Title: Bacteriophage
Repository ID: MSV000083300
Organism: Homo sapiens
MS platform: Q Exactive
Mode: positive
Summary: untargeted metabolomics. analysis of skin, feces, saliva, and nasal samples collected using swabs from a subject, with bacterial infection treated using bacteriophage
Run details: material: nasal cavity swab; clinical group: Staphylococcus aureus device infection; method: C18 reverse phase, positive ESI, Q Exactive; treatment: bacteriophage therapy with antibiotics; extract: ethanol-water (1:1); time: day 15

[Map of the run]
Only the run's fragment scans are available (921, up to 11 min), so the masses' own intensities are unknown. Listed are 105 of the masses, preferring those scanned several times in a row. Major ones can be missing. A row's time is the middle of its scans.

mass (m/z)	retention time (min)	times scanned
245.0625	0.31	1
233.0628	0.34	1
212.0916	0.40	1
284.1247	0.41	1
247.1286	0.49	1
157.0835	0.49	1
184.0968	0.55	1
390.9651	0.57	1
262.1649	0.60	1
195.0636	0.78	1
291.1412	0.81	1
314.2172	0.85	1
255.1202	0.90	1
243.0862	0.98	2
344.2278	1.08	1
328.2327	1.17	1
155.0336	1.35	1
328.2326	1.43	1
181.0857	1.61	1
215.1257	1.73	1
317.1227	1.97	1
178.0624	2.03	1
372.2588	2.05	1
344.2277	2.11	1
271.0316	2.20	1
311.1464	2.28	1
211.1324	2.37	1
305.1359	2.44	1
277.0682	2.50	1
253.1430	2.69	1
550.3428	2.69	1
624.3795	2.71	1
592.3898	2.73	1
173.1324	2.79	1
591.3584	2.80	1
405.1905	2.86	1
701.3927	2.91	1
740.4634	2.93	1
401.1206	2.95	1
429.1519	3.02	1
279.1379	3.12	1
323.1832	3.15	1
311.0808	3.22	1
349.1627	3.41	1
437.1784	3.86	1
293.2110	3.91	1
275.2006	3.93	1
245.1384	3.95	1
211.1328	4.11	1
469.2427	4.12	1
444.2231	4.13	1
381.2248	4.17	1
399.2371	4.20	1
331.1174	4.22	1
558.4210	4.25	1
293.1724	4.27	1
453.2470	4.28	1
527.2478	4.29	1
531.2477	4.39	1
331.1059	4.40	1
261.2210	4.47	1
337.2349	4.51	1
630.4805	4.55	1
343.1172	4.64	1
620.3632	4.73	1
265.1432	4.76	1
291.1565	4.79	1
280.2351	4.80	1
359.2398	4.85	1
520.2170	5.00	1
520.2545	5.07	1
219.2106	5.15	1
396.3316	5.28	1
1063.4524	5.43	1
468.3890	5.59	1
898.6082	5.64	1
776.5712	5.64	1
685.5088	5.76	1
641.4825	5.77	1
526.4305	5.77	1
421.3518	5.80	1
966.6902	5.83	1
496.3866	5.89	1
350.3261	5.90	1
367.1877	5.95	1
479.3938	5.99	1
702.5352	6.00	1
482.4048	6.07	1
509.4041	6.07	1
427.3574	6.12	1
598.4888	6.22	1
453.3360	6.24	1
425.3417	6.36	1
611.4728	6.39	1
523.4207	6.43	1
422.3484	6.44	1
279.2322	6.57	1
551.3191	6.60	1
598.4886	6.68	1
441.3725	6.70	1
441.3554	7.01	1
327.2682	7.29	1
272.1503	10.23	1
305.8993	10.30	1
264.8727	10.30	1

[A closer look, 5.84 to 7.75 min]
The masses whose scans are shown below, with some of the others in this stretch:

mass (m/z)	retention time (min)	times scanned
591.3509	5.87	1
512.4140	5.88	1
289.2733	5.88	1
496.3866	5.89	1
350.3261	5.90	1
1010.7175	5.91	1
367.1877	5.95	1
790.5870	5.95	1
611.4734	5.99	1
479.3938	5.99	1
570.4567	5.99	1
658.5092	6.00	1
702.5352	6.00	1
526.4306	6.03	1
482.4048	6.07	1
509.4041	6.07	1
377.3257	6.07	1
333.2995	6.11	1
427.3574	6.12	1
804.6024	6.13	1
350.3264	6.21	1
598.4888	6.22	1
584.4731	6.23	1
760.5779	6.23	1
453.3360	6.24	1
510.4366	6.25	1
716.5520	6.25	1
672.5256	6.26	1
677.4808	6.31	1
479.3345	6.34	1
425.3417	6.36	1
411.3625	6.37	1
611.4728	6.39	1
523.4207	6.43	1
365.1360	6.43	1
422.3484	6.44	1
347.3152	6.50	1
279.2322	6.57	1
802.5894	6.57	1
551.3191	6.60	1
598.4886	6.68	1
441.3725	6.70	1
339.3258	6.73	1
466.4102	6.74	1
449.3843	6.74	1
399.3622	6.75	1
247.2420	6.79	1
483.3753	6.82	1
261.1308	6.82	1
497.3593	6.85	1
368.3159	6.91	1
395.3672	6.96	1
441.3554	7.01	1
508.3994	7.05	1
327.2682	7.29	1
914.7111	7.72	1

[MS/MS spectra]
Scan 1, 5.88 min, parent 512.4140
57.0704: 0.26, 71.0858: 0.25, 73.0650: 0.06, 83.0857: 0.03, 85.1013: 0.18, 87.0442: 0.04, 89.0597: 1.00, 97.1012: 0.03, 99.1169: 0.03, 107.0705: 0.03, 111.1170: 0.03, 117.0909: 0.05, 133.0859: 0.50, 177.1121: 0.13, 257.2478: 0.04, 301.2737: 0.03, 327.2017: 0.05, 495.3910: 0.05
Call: Tentatively Dodecylheptaglycol, CCCCCCCCCCCCOCCOCCOCCOCCOCCOCCOCCO or a related isomer (C26H54O8, [M+NH4]+). (p = 0.54).
Fragment ions:
57.0704 C4H9+
71.0858 C5H11+
73.0650 C4H9O+
85.1013 C6H13+
89.0597 C4H9O2+
117.0909 C6H13O2+
133.0859 C6H13O3+
177.1121 C8H17O4+
257.2478 C16H33O2+
327.2017 C14H31O8+

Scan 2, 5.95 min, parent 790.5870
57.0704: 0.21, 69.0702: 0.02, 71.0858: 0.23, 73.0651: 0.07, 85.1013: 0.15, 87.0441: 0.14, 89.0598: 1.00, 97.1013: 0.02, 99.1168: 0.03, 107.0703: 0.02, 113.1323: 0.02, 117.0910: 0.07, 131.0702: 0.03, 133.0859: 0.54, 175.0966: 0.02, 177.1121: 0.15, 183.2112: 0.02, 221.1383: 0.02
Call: C39H84NO14+; most likely C39H80O14 as [M+NH4]+. No structure assigned. (p = 0.90).
Fragment ions:
57.0704 C4H9+
71.0858 C5H11+
73.0651 C4H9O+
85.1013 C6H13+
87.0441 C4H7O2+
89.0598 C4H9O2+
117.0910 C6H13O2+
133.0859 C6H13O3+
177.1121 C8H17O4+
Structure candidates for C39H80O14 [M+NH4]+, most likely first:
CCCCCCCCCCCCCOCCOCCOCCOCCOCCOCCOCCOCCOCCOCCOCCOCCOCCO: 0.26
CC(C)CCCCCCCCCCOCCOCCOCCOCCOCCOCCOCCOCCOCCOCCOCCOCCOCCO: 0.05
something else: 0.69

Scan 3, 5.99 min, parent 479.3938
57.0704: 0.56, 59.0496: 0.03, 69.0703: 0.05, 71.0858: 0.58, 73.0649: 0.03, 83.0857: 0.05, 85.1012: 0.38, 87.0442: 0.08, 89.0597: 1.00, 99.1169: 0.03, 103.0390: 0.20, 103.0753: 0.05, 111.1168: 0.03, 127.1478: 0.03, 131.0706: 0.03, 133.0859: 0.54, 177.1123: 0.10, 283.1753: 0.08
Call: Tentatively 3,6,9,12,15,18-Hexaoxadotriacontan-1-ol, CCCCCCCCCCCCCCOCCOCCOCCOCCOCCOCCO or a related isomer (C26H54O7, [M+H]+). (p = 0.66).
Fragment ions:
57.0704 C4H9+
69.0703 C5H9+
71.0858 C5H11+
83.0857 C6H11+
85.1012 C6H13+
87.0442 C4H7O2+
103.0390 C4H7O3+
103.0753 C5H11O2+
283.1753 C12H27O7+

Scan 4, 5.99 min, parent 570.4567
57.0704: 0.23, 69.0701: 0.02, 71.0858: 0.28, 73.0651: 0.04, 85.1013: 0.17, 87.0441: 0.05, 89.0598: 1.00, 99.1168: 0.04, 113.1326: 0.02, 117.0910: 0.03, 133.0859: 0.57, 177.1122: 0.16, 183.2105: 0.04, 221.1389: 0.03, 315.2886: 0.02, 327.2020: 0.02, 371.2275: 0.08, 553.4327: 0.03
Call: Tentatively CCCCCCCCCCCCCOCCOCCOCCOCCOCCOCCOCCOCCO or a related isomer (C29H60O9, [M+NH4]+). (p = 0.52).
Fragment ions:
57.0704 C4H9+
71.0858 C5H11+
85.1013 C6H13+
87.0441 C4H7O2+
89.0598 C4H9O2+
133.0859 C6H13O3+
177.1122 C8H17O4+
371.2275 C16H35O9+
Structure candidates for C29H60O9 [M+NH4]+, most likely first:
CCCCCCCCCCCCCOCCOCCOCCOCCOCCOCCOCCOCCO: 0.41
CC(C)CCCCCCCCCCOCCOCCOCCOCCOCCOCCOCCOCCO: 0.10
something else: 0.49

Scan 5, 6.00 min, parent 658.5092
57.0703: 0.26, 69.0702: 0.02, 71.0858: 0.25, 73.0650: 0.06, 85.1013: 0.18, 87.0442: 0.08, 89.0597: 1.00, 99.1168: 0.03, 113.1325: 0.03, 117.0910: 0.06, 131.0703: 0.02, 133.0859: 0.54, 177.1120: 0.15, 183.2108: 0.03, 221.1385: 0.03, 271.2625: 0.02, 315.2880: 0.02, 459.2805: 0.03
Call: Tentatively C13-Alcohol-10-ethoxylate, CCCCCCCCCCCCCOCCOCCOCCOCCOCCOCCOCCOCCOCCOCCO or a related isomer (C33H68O11, [M+NH4]+). (p = 0.53). Class: Organooxygen compounds.
Fragment ions:
57.0703 C4H9+
71.0858 C5H11+
73.0650 C4H9O+
85.1013 C6H13+
87.0442 C4H7O2+
89.0597 C4H9O2+
117.0910 C6H13O2+
133.0859 C6H13O3+
177.1120 C8H17O4+
Structure candidates for C33H68O11 [M+NH4]+, most likely first:
C13-Alcohol-10-ethoxylate, CCCCCCCCCCCCCOCCOCCOCCOCCOCCOCCOCCOCCOCCOCCO: 0.38
CC(C)CCCCCCCCCCOCCOCCOCCOCCOCCOCCOCCOCCOCCOCCO: 0.04
something else: 0.58

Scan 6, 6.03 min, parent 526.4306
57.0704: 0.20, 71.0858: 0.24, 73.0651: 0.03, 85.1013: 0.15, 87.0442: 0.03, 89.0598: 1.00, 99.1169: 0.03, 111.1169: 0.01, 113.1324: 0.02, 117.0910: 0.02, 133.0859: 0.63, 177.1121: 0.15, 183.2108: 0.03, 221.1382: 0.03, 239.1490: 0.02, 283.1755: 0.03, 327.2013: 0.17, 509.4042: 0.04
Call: Tentatively CCCCCCCCCCCCCOCCOCCOCCOCCOCCOCCOCCO or a related isomer (C27H56O8, [M+NH4]+). (p = 0.70).
Fragment ions:
57.0704 C4H9+
71.0858 C5H11+
85.1013 C6H13+
327.2013 C14H31O8+
509.4042 C27H57O8+

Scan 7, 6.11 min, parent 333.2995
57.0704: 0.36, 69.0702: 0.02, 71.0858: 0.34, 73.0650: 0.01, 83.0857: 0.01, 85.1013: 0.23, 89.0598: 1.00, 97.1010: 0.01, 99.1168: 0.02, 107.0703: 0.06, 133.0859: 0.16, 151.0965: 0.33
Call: Tentatively 2-[2-(2-tridecoxyethoxy)ethoxy]ethanol, CCCCCCCCCCCCCOCCOCCOCCO or a related isomer (C19H40O4, [M+H]+). (p = 0.65).
Fragment ions:
57.0704 C4H9+
71.0858 C5H11+
85.1013 C6H13+
107.0703 C4H11O3+
151.0965 C6H15O4+

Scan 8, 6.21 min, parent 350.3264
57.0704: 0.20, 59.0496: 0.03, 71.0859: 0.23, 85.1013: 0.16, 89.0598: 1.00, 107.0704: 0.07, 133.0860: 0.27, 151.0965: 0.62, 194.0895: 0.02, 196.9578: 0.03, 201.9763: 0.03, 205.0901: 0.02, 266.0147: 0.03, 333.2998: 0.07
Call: Tentatively 2-[2-(2-tridecoxyethoxy)ethoxy]ethanol, CCCCCCCCCCCCCOCCOCCOCCO or a related isomer (C19H40O4, [M+NH4]+). (p = 0.58).
Fragment ions:
57.0704 C4H9+
71.0859 C5H11+
85.1013 C6H13+
107.0704 C4H11O3+
151.0965 C6H15O4+
333.2998 C19H41O4+

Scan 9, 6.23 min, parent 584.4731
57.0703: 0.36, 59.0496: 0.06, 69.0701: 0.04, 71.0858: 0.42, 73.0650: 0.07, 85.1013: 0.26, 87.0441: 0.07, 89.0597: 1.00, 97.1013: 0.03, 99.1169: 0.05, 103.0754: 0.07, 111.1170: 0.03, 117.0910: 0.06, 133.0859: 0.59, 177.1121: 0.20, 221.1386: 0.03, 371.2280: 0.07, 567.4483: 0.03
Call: Tentatively CCCCCCCCCCCCCCOCCOCCOCCOCCOCCOCCOCCOCCO or a related isomer (C30H62O9, [M+NH4]+). (p = 0.50).
Fragment ions:
57.0703 C4H9+
59.0496 C3H7O+
71.0858 C5H11+
73.0650 C4H9O+
85.1013 C6H13+
87.0441 C4H7O2+
89.0597 C4H9O2+
99.1169 C7H15+
103.0754 C5H11O2+
117.0910 C6H13O2+
133.0859 C6H13O3+
177.1121 C8H17O4+
371.2280 C16H35O9+

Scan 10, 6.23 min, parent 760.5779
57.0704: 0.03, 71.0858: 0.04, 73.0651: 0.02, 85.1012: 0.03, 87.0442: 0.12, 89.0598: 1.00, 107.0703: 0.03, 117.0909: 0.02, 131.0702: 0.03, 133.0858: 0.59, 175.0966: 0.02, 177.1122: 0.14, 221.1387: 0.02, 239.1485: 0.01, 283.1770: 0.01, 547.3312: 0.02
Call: Tentatively CCCCCCCCCCCCCCOCCOCCOCCOCCOCCOCCOCCOCCOCCOCCOCCOCCO or a related isomer (C38H78O13, [M+NH4]+). (p = 0.64).
Fragment ions:
87.0442 C4H7O2+
89.0598 C4H9O2+
133.0858 C6H13O3+
177.1122 C8H17O4+

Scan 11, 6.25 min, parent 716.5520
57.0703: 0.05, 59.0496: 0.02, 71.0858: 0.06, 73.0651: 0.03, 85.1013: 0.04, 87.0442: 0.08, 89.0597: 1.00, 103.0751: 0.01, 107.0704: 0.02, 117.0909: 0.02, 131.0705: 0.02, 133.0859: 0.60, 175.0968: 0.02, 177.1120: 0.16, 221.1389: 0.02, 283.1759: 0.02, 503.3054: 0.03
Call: C36H78NO12+; most likely C36H74O12 as [M+NH4]+. No structure assigned. (p = 0.76). Class: Organooxygen compounds.
Fragment ions:
57.0703 C4H9+
71.0858 C5H11+
87.0442 C4H7O2+
89.0597 C4H9O2+
133.0859 C6H13O3+
177.1120 C8H17O4+
Structure candidates for C36H74O12 [M+NH4]+, most likely first:
CCCCCCCCCCCCCCOCCOCCOCCOCCOCCOCCOCCOCCOCCOCCOCCO: 0.46
something else: 0.54

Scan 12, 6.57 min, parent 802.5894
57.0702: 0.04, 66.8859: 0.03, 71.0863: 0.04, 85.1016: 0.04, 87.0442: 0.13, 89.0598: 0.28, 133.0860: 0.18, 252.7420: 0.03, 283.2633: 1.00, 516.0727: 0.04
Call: Likely CCCCCCCCCCCCCCCC(=O)OCCOCCOCCOCCOCCOCCOCCOCCOCCOCCOCCOCCO or a close isomer (C40H80O14, [M+NH4]+). (p = 0.71).
Fragment ions:
87.0442 C4H7O2+
89.0598 C4H9O2+
133.0860 C6H13O3+
283.2633 C18H35O2+

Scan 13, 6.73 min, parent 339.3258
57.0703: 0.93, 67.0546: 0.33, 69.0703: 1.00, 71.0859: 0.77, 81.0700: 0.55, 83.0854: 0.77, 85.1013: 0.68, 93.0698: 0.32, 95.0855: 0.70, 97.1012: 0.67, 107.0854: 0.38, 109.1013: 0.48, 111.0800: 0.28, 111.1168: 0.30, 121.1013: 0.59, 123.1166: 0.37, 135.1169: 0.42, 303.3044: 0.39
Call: C22H43O2+; most likely C22H44O3 as [M+H-H2O]+. No structure assigned. (p = 0.83). Class: Fatty Acyls.
Fragment ions:
57.0703 C4H9+
67.0546 C5H7+
69.0703 C5H9+
71.0859 C5H11+
81.0700 C6H9+
83.0854 C6H11+
85.1013 C6H13+
93.0698 C7H9+
95.0855 C7H11+
97.1012 C7H13+
107.0854 C8H11+
109.1013 C8H13+
111.0800 C7H11O+
111.1168 C8H15+
121.1013 C9H13+
123.1166 C9H15+
135.1169 C10H15+
303.3044 C22H39+

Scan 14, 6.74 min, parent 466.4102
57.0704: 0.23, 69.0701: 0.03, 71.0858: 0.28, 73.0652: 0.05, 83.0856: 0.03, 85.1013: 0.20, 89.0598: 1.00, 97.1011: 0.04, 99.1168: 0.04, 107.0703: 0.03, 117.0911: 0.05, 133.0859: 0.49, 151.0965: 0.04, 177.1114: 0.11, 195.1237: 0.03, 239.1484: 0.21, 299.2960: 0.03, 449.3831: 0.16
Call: Tentatively CCCCCCCCCCCCCCCOCCOCCOCCOCCOCCO or a related isomer (C25H52O6, [M+NH4]+). (p = 0.55).
Fragment ions:
57.0704 C4H9+
71.0858 C5H11+
73.0652 C4H9O+
85.1013 C6H13+
97.1011 C7H13+
117.0911 C6H13O2+
151.0965 C6H15O4+
239.1484 C10H23O6+
449.3831 C25H53O6+

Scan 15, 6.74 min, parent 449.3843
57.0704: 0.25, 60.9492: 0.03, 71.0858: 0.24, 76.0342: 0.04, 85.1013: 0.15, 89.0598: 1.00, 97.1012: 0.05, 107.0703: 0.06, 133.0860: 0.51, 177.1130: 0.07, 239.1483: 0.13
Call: Appears at about the same time as scan 14, and together they fit one molecule, C25H52O6, as [M+NH4]+ there and [M+H]+ here. Tentatively CCCCCCCCCCCCCCCOCCOCCOCCOCCOCCO or a related isomer (C25H52O6, [M+H]+). (p = 0.63).
Fragment ions:
57.0704 C4H9+
71.0858 C5H11+
85.1013 C6H13+
97.1012 C7H13+
107.0703 C4H11O3+
239.1483 C10H23O6+

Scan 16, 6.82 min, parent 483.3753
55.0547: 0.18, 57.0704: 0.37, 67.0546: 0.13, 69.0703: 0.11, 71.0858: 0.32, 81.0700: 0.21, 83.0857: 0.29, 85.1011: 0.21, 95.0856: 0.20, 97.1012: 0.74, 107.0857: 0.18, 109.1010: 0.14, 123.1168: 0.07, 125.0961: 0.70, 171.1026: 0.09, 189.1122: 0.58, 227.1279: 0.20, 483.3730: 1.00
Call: Small ions: 125.0961 C8H13O+, 123.1168 C9H15+, 109.1010 C8H13+, 107.0857 C8H11+, 97.1012 C7H13+, 95.0856 C7H11+, 85.1011 C6H13+, 83.0857 C6H11+, 81.0700 C6H9+, 71.0858 C5H11+, 69.0703 C5H9+, 67.0546 C5H7+.

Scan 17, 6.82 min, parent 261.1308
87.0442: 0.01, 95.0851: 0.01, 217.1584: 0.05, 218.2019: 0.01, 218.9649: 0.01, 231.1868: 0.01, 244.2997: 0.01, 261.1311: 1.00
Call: Best ion formula, uncertain: C10H22NaO6+. This ion alone may not settle the call.

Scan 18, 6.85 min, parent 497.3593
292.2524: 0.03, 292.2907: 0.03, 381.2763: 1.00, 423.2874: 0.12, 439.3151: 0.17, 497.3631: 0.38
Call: Candidate ion formulas, none certain: C25H54O7P+ 0.14.

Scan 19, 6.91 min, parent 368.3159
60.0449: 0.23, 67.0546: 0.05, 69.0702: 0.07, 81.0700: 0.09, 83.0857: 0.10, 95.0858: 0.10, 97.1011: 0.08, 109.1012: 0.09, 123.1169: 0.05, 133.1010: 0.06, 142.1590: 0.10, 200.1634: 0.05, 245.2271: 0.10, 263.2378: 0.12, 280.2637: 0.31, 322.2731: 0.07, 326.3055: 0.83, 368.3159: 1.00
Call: Best ion formula, uncertain: C22H42NO3+. (p = 0.72).
Fragment ions:
60.0449 C2H6NO+
67.0546 C5H7+
69.0702 C5H9+
81.0700 C6H9+
83.0857 C6H11+
95.0858 C7H11+
97.1011 C7H13+
109.1012 C8H13+
123.1169 C9H15+
133.1010 C10H13+
142.1590 C9H20N+
263.2378 C18H31O+
280.2637 C18H34NO+
322.2731 C20H36NO2+
326.3055 C20H40NO2+
368.3159 precursor

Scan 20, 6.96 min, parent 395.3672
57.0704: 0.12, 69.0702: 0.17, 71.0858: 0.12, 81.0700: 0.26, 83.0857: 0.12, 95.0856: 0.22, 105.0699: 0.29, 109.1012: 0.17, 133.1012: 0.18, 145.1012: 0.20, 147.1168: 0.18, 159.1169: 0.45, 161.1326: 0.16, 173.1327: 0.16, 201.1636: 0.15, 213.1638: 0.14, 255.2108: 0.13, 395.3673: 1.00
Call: C29H47+; most likely C29H50O2 as [M+H-2H2O]+. No structure assigned. (p = 0.86).
Fragment ions:
57.0704 C4H9+
69.0702 C5H9+
71.0858 C5H11+
81.0700 C6H9+
83.0857 C6H11+
95.0856 C7H11+
105.0699 C8H9+
109.1012 C8H13+
133.1012 C10H13+
145.1012 C11H13+
147.1168 C11H15+
159.1169 C12H15+
161.1326 C12H17+
173.1327 C13H17+
201.1636 C15H21+
213.1638 C16H21+
255.2108 C19H27+
395.3673 precursor

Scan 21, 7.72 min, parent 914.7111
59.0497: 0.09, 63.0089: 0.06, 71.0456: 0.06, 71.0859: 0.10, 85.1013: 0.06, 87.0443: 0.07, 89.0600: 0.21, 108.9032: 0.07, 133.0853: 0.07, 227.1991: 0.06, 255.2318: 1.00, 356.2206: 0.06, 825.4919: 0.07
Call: Small ions: 89.0600 C4H9O2+, 87.0443 C4H7O2+, 85.1013 C6H13+, 71.0859 C5H11+.

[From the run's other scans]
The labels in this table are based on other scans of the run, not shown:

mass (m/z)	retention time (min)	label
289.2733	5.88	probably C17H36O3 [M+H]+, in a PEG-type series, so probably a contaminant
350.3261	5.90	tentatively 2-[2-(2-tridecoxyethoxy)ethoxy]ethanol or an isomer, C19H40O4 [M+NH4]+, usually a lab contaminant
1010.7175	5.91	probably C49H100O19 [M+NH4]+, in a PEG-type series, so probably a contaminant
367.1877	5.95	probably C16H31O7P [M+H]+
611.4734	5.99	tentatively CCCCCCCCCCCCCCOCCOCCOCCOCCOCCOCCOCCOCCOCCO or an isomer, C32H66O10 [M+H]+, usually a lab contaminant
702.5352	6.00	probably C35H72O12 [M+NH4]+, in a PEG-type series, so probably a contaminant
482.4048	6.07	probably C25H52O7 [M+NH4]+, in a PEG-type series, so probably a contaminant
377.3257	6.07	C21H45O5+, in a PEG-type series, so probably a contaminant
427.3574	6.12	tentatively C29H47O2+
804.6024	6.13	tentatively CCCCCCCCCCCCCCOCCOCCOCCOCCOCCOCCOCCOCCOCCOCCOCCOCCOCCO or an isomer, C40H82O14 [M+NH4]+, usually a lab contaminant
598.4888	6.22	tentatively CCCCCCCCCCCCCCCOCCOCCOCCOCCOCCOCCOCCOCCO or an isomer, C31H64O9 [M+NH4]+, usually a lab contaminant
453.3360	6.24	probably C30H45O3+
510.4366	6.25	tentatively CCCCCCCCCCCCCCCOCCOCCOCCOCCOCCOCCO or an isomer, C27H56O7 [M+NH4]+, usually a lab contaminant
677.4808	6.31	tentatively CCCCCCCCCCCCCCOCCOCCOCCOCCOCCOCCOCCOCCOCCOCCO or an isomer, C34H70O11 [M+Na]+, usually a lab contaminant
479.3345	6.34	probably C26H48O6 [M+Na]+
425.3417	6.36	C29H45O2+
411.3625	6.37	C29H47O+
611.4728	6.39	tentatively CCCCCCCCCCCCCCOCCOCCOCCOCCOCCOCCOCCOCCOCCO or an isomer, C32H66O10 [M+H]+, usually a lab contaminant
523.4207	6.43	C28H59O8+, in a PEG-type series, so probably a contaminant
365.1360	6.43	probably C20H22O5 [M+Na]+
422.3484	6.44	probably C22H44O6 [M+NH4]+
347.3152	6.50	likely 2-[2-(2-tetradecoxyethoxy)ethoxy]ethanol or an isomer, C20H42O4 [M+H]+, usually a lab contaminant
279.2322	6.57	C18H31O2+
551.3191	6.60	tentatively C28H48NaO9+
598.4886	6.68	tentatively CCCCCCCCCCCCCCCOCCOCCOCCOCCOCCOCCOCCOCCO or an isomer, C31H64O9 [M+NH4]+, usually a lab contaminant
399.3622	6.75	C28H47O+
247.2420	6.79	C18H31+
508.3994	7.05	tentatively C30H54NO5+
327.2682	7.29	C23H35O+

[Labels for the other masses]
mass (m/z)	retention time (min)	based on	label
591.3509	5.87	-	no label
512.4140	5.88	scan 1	tentatively Dodecylheptaglycol or an isomer, C26H54O8 [M+NH4]+, usually a lab contaminant
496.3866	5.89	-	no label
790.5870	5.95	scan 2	probably C39H80O14 [M+NH4]+, in a PEG-type series, so probably a contaminant
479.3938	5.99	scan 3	tentatively 3,6,9,12,15,18-Hexaoxadotriacontan-1-ol or an isomer, C26H54O7 [M+H]+, usually a lab contaminant
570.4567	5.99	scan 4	tentatively CCCCCCCCCCCCCOCCOCCOCCOCCOCCOCCOCCOCCO or an isomer, C29H60O9 [M+NH4]+, usually a lab contaminant
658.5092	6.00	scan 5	tentatively C13-Alcohol-10-ethoxylate or an isomer, C33H68O11 [M+NH4]+, usually a lab contaminant
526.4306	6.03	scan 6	tentatively CCCCCCCCCCCCCOCCOCCOCCOCCOCCOCCOCCO or an isomer, C27H56O8 [M+NH4]+, usually a lab contaminant
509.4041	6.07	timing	probably [M+H]+ of the molecule that gives 526.4306 (tentatively CCCCCCCCCCCCCOCCOCCOCCOCCOCCOCCOCCO or an isomer), usually a lab contaminant
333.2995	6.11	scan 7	tentatively 2-[2-(2-tridecoxyethoxy)ethoxy]ethanol or an isomer, C19H40O4 [M+H]+, usually a lab contaminant
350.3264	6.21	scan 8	tentatively 2-[2-(2-tridecoxyethoxy)ethoxy]ethanol or an isomer, C19H40O4 [M+NH4]+, usually a lab contaminant
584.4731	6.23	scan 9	tentatively CCCCCCCCCCCCCCOCCOCCOCCOCCOCCOCCOCCOCCO or an isomer, C30H62O9 [M+NH4]+, usually a lab contaminant
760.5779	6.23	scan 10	tentatively CCCCCCCCCCCCCCOCCOCCOCCOCCOCCOCCOCCOCCOCCOCCOCCOCCO or an isomer, C38H78O13 [M+NH4]+, usually a lab contaminant
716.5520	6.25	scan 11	probably C36H74O12 [M+NH4]+, in a PEG-type series, so probably a contaminant
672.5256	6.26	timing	probably [M+NH4]+ of the molecule that gives 677.4808 (C34H70O11), usually a lab contaminant
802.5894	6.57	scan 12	likely CCCCCCCCCCCCCCCC(=O)OCCOCCOCCOCCOCCOCCOCCOCCOCCOCCOCCOCCO or an isomer, C40H80O14 [M+NH4]+, usually a lab contaminant
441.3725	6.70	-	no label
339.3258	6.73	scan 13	probably C22H44O3 [M+H-H2O]+
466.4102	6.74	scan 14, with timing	probably [M+NH4]+ of the molecule that gives 449.3843 (tentatively CCCCCCCCCCCCCCCOCCOCCOCCOCCOCCO or an isomer), usually a lab contaminant
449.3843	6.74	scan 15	tentatively CCCCCCCCCCCCCCCOCCOCCOCCOCCOCCO or an isomer, C25H52O6 [M+H]+, usually a lab contaminant
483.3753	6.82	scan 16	no label
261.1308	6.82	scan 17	tentatively C10H22NaO6+
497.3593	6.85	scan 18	no label
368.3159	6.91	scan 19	tentatively C22H42NO3+
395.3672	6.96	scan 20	probably C29H50O2 [M+H-2H2O]+
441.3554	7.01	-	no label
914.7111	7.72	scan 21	no label

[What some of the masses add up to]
- At 6.03 min, 2 masses probably come from one molecule, tentatively CCCCCCCCCCCCCOCCOCCOCCOCCOCCOCCOCCO or an isomer (C27H56O8), usually a lab contaminant: 526.4306 [M+NH4]+ and 509.4041 [M+H]+.
- At 6.31 min, 2 masses probably come from one molecule, tentatively CCCCCCCCCCCCCCOCCOCCOCCOCCOCCOCCOCCOCCOCCOCCO or an isomer (C34H70O11), usually a lab contaminant: 677.4808 [M+Na]+ and 672.5256 [M+NH4]+.
- At 6.74 min, 2 masses probably come from one molecule, tentatively CCCCCCCCCCCCCCCOCCOCCOCCOCCOCCO or an isomer (C25H52O6), usually a lab contaminant: 449.3843 [M+H]+ and 466.4102 [M+NH4]+.